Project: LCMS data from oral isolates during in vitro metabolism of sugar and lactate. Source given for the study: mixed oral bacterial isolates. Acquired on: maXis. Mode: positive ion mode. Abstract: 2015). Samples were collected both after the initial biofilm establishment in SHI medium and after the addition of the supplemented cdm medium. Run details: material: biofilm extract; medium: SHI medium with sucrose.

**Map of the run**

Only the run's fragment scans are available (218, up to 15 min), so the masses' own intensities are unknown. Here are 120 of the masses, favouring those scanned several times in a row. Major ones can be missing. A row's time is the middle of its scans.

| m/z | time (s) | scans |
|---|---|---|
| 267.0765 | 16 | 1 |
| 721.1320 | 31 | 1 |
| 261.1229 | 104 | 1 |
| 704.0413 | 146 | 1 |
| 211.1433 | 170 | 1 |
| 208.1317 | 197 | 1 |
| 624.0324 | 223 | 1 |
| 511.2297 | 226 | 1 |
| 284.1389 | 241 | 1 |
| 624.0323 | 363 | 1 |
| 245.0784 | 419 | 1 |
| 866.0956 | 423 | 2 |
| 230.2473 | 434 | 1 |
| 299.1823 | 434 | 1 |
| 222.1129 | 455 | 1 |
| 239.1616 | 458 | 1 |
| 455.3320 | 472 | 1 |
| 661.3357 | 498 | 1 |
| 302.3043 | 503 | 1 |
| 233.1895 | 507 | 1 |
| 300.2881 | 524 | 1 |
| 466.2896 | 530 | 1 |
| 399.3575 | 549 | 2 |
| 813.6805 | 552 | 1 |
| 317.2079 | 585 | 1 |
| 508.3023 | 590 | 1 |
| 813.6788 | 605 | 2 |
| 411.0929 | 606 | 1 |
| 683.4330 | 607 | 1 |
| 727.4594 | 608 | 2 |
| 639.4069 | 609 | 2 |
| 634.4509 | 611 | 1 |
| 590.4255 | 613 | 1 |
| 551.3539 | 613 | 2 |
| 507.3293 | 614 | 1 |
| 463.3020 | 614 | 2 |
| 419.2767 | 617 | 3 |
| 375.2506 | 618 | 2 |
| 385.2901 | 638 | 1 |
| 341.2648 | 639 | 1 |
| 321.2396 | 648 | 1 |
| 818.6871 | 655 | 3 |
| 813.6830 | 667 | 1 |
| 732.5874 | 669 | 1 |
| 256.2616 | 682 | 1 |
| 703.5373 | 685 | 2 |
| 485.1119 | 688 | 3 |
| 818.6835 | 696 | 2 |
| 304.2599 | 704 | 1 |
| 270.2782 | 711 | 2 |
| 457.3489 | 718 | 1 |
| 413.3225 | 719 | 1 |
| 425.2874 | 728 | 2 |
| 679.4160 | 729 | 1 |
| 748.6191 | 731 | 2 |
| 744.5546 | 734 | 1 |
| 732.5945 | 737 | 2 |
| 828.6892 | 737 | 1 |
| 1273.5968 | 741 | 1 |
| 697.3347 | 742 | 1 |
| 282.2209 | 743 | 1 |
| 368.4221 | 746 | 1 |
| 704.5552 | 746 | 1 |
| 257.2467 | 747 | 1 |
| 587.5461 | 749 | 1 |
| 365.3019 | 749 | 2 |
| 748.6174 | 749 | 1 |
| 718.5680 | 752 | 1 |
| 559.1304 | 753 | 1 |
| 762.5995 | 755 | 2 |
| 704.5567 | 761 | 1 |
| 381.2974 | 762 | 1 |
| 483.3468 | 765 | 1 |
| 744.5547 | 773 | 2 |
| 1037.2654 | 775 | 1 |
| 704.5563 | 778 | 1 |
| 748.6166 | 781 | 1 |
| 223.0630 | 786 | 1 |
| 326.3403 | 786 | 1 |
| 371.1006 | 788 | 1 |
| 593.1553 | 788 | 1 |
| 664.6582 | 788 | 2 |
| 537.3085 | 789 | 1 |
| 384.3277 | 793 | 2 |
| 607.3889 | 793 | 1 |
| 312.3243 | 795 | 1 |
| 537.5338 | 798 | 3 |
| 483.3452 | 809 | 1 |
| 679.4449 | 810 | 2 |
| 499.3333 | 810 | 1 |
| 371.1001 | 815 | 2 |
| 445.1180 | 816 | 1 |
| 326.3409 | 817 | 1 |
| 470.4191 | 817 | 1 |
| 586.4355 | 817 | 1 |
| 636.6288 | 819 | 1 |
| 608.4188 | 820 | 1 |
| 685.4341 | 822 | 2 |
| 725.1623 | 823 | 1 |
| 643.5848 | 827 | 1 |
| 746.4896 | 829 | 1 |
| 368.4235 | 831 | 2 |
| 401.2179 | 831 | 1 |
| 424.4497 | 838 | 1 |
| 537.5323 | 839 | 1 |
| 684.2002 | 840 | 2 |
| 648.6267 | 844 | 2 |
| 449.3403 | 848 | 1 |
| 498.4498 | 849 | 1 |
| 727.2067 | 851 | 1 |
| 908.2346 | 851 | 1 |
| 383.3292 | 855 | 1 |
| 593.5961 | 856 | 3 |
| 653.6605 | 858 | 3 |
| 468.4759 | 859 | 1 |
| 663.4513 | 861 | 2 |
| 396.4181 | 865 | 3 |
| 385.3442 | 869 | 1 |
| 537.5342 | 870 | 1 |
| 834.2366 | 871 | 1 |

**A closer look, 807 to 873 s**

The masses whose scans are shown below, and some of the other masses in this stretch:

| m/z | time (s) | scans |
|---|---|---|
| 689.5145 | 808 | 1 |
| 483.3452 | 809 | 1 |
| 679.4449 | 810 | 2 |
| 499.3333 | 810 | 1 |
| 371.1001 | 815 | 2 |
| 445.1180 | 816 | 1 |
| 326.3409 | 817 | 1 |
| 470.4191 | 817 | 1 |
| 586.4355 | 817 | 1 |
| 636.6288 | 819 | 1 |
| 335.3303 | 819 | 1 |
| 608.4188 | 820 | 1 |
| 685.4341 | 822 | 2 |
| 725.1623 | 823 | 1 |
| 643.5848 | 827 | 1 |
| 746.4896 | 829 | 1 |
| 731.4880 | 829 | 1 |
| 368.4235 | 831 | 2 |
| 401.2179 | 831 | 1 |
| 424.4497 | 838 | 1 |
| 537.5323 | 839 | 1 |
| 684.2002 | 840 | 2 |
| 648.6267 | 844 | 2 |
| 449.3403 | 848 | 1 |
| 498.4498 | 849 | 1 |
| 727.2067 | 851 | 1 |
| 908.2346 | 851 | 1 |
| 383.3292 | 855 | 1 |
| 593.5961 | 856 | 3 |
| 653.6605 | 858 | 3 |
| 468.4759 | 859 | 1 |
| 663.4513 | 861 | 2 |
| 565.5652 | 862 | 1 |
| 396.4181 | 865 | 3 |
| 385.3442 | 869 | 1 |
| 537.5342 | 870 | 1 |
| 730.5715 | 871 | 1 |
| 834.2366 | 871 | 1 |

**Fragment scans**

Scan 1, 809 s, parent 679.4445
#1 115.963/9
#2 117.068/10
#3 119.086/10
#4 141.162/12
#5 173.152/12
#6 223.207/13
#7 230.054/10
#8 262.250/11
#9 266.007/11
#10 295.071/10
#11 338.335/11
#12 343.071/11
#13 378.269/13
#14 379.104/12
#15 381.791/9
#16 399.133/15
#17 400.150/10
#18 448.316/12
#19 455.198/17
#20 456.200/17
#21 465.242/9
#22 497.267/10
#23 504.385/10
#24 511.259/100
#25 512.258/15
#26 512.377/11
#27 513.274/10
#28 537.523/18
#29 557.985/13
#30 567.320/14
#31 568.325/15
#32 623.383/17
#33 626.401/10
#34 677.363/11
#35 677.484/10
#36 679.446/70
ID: Precursor loses C4H8 to 623.383. Fragments with one fitting formula: 141.162 C10H21+.

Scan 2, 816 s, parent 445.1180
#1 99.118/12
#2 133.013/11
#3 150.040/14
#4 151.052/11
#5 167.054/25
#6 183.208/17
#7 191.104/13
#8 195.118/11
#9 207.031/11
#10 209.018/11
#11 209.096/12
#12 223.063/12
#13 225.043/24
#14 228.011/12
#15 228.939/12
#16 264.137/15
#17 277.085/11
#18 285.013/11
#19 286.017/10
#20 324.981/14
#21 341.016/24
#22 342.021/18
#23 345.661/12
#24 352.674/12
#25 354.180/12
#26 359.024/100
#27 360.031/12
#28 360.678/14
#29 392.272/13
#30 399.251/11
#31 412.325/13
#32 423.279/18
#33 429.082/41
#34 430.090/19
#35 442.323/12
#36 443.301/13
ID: Fragments with one fitting formula: 99.118 C7H15+.

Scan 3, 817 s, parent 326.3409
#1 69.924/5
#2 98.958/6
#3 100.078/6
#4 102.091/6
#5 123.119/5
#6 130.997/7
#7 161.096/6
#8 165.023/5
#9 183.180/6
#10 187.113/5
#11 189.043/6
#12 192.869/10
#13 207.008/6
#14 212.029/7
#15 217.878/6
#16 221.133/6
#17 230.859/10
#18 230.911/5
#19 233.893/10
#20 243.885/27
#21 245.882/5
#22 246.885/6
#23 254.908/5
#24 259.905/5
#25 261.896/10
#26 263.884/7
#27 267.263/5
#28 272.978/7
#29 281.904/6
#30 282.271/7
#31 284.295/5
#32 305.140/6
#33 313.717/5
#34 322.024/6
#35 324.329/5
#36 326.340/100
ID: Precursor loses C3H9N to 267.263.

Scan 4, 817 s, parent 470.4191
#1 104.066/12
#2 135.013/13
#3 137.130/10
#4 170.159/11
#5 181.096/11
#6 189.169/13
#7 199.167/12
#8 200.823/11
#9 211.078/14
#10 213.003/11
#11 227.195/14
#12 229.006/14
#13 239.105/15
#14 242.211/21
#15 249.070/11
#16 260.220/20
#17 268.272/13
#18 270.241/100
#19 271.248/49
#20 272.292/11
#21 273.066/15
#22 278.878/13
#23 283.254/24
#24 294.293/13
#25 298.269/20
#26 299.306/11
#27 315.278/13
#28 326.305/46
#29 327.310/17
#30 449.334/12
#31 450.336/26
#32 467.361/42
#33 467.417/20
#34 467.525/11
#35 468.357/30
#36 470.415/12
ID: Tentative formulas, best first: C28H56NO4+, score 0.72. The first would be C28H55NO4 as [M+H]+. If C28H56NO4+: assigned product ions: 326.305 C20H40NO2+, 272.292 C17H38NO+, 270.241 C16H32NO2+, 260.220 C14H30NO3+, 242.211 C14H28NO2+, 199.167 C12H23O2+.

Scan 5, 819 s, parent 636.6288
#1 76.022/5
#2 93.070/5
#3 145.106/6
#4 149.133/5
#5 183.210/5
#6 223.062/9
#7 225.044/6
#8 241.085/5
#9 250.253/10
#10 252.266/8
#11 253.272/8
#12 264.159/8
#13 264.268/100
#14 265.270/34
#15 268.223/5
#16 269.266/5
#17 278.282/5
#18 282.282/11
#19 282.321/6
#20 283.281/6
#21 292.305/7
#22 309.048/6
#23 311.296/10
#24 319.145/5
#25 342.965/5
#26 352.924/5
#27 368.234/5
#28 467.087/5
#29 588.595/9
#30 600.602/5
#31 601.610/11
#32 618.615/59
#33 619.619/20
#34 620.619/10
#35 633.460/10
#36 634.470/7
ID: Peaks explained: 618.615 C41H80NO2+, 311.296 C20H39O2+, 264.268 C18H34N+, 250.253 C17H32N+. Fragments are those of a ceramide. Mass fits Cer 18:1;O2/23:0, C41H81NO3, as [M+H]+. Double-bond positions are not determined.

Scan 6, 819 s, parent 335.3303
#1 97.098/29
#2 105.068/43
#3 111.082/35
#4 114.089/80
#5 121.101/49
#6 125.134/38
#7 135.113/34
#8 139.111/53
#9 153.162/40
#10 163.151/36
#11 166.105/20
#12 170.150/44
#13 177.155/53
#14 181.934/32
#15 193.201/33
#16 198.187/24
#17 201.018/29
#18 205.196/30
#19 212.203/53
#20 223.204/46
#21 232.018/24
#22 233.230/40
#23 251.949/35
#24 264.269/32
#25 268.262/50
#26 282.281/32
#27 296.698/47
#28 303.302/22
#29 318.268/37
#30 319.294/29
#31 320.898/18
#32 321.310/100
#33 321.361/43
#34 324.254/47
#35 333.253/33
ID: Precursor loses CH4O to 303.302. Fragments with one fitting formula: 153.162 C11H21+, 125.134 C9H17+.

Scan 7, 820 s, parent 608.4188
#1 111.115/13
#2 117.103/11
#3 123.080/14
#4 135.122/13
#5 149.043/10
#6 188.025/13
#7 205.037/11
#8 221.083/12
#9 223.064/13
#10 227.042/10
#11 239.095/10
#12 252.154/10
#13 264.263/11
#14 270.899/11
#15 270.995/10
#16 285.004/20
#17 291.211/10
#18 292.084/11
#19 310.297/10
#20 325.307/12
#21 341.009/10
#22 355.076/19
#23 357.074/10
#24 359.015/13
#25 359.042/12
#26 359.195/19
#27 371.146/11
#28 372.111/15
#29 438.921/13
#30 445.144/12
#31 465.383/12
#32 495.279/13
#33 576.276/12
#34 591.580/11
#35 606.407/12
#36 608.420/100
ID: Tentative composition C36H60NNaO3P+. Another ion of the same compound would help confirm this.

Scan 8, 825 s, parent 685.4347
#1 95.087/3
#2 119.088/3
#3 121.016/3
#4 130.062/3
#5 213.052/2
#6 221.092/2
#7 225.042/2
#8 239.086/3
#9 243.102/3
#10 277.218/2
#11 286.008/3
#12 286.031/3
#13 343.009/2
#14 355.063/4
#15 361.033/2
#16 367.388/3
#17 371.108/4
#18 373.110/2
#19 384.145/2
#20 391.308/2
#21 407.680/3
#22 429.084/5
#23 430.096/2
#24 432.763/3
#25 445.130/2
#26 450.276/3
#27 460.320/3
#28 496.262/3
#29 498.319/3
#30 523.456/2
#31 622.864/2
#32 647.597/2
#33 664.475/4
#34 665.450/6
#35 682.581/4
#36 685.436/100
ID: Tentative composition C42H63NaO4P+. Another ion of the same compound would help confirm this.

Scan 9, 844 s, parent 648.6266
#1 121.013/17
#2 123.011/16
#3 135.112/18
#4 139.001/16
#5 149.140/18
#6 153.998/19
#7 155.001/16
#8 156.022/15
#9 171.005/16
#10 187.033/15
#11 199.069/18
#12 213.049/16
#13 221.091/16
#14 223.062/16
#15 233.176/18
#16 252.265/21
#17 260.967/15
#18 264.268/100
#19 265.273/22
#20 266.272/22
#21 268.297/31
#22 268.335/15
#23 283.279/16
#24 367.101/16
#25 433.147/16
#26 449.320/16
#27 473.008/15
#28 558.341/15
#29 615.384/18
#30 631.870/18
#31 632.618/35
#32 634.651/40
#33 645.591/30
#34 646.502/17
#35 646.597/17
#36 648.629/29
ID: Tentative composition C42H82NO3+. This scan alone may not settle the call. Some main peaks are unassigned, so the spectrum may be mixed.

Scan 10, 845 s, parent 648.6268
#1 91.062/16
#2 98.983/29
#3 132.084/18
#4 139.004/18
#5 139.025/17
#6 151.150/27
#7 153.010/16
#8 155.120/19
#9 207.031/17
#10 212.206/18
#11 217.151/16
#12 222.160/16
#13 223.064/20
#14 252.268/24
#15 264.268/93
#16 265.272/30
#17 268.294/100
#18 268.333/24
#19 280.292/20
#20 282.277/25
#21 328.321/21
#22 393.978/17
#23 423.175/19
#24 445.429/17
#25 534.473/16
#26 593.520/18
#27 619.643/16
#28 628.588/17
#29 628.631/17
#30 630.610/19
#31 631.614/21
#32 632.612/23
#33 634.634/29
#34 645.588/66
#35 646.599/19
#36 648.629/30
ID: Tentative composition C42H82NO3+. This scan alone may not settle the call. Some main peaks are unassigned, so the spectrum may be mixed.

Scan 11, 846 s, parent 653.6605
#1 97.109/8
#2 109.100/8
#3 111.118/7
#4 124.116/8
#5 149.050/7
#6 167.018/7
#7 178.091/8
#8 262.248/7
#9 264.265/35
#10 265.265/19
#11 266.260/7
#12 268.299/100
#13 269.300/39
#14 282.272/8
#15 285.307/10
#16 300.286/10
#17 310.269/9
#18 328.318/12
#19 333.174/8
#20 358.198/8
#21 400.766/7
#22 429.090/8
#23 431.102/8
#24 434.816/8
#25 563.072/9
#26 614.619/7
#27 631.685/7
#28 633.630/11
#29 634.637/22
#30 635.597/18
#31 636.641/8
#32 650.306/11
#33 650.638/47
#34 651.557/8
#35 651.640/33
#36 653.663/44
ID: Fragments with one fitting formula: 111.118 C8H15+.

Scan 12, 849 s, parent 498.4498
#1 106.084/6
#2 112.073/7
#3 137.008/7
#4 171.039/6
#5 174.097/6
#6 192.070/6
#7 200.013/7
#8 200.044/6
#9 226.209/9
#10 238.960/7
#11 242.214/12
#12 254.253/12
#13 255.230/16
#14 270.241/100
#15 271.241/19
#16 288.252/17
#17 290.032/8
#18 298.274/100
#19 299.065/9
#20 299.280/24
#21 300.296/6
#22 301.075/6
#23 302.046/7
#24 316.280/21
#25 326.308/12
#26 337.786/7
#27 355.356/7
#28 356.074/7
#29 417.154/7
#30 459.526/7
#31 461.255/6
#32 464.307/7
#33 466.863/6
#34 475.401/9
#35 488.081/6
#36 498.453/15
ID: Peaks explained: 298.274 C18H36NO2+, 270.241 C16H32NO2+. Tentative composition C30H60NO4+.

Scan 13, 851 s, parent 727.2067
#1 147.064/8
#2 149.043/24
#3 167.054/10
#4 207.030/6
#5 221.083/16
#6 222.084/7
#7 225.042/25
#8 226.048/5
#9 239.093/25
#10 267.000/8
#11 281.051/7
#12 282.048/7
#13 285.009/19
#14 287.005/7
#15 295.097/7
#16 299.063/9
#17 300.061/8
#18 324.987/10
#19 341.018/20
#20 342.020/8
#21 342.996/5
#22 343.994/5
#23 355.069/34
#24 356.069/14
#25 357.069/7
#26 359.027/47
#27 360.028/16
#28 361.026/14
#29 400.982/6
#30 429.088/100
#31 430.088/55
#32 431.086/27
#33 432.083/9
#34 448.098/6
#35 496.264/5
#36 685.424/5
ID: Likely siloxane background ion.

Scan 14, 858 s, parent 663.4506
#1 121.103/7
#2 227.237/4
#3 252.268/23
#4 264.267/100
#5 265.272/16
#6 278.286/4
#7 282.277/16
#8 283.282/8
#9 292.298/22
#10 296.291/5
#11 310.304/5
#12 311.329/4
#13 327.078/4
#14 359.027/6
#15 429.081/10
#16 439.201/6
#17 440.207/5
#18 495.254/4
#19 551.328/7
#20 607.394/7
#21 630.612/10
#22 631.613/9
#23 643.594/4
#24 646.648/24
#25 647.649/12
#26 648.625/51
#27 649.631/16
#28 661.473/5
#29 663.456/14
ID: Tentative composition C42H64O4P+. This scan alone may not settle the call. Some main peaks are unassigned, so the spectrum may be mixed.

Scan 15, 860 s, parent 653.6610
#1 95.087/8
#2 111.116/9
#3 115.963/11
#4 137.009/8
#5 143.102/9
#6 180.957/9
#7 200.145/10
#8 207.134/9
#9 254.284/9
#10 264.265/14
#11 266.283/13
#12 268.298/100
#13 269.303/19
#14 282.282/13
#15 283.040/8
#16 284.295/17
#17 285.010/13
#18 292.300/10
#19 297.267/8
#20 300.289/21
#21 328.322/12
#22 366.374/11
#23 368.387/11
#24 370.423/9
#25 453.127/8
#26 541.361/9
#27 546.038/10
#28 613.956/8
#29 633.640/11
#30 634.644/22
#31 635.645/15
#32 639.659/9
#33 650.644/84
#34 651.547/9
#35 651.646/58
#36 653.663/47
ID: Precursor loses H2O to 635.645. Fragments with one fitting formula: 111.116 C8H15+, 95.087 C7H11+.

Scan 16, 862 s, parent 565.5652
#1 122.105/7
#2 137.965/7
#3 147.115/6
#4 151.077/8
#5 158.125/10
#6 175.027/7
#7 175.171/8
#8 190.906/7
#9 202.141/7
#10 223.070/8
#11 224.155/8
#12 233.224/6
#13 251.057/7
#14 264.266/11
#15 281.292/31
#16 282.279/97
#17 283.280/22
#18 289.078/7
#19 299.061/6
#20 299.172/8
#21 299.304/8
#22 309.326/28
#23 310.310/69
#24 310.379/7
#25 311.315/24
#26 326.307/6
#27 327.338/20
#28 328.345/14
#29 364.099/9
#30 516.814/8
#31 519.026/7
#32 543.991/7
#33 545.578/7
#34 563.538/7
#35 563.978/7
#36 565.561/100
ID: [M+H]+ of C36H72N2O2; a weak lead is N-[2-(hexadecanoylamino)ethyl]octadecanamide, CCCCCCCCCCCCCCCCCC(=O)NCCNC(=O)CCCCCCCCCCCCCCC or something close to it. This scan alone may not settle the call.

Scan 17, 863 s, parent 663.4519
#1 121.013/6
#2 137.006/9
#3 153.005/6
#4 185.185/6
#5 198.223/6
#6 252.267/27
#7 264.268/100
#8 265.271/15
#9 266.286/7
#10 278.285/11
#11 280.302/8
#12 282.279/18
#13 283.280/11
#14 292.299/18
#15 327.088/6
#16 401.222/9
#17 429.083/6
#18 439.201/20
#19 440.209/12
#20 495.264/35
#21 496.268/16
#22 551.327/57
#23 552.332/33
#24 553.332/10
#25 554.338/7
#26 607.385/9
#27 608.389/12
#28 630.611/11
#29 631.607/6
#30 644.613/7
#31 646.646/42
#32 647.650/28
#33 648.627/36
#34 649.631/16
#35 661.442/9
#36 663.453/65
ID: Assigned ions: 607.385 C38H56O4P+, 551.327 C34H48O4P+, 495.264 C30H40O4P+, 439.201 C26H32O4P+, 401.222 C24H34O3P+. Composition C42H64O4P+; not identified further. Some main peaks are unassigned, so the spectrum may be mixed.

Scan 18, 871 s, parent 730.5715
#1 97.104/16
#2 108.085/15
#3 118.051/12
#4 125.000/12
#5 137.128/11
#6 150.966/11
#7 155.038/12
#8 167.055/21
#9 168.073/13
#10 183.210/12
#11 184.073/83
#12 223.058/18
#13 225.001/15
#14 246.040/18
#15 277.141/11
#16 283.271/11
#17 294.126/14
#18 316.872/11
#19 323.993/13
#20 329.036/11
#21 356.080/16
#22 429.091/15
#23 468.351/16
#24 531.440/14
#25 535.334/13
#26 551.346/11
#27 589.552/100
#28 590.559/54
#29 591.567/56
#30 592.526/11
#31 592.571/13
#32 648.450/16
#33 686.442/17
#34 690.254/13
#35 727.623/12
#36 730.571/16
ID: Assigned ions: 590.559 C35H77NO3P+, 118.051 C4H8NO3+. Tentative composition C41H81NO7P+.

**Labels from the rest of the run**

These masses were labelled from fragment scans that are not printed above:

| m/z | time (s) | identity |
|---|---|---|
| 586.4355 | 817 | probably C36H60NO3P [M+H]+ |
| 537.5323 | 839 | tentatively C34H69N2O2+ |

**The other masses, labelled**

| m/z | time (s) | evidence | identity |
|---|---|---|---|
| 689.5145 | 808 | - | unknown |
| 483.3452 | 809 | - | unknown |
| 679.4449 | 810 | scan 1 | unknown |
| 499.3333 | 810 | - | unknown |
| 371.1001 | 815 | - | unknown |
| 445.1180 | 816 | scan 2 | unknown |
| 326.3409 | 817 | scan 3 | unknown |
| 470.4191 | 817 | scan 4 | unknown |
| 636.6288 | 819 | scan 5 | Cer 18:1;O2/23:0, C41H81NO3 [M+H]+ |
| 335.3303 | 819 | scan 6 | unknown |
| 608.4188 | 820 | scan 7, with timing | probably [M+Na]+ of the molecule that gives 586.4355 (C36H60NO3P) |
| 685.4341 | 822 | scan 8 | tentatively C42H63NaO4P+ |
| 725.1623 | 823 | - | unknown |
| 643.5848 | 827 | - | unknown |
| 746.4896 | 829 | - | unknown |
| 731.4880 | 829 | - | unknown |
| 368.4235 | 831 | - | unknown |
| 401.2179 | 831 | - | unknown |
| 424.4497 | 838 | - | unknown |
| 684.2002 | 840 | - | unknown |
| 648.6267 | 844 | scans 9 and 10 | tentatively C42H82NO3+ (the spectrum may be mixed) |
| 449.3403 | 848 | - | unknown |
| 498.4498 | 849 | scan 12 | tentatively C30H60NO4+ |
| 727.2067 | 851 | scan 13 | probably a siloxane background ion |
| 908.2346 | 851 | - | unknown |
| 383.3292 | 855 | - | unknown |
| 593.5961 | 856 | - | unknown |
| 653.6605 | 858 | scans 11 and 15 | unknown |
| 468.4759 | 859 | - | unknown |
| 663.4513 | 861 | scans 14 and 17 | tentatively C42H64O4P+ (the spectrum may be mixed) |
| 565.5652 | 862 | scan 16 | tentatively N-[2-(hexadecanoylamino)ethyl]octadecanamide or an isomer, C36H72N2O2 [M+H]+, usually a lab contaminant |
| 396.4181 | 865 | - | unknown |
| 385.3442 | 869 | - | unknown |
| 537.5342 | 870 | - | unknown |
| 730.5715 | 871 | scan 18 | tentatively C41H81NO7P+ |
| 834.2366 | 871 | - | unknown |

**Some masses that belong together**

- At 817 s, 2 masses probably come from one molecule, C36H60NO3P: 586.4355 [M+H]+ and 608.4188 [M+Na]+.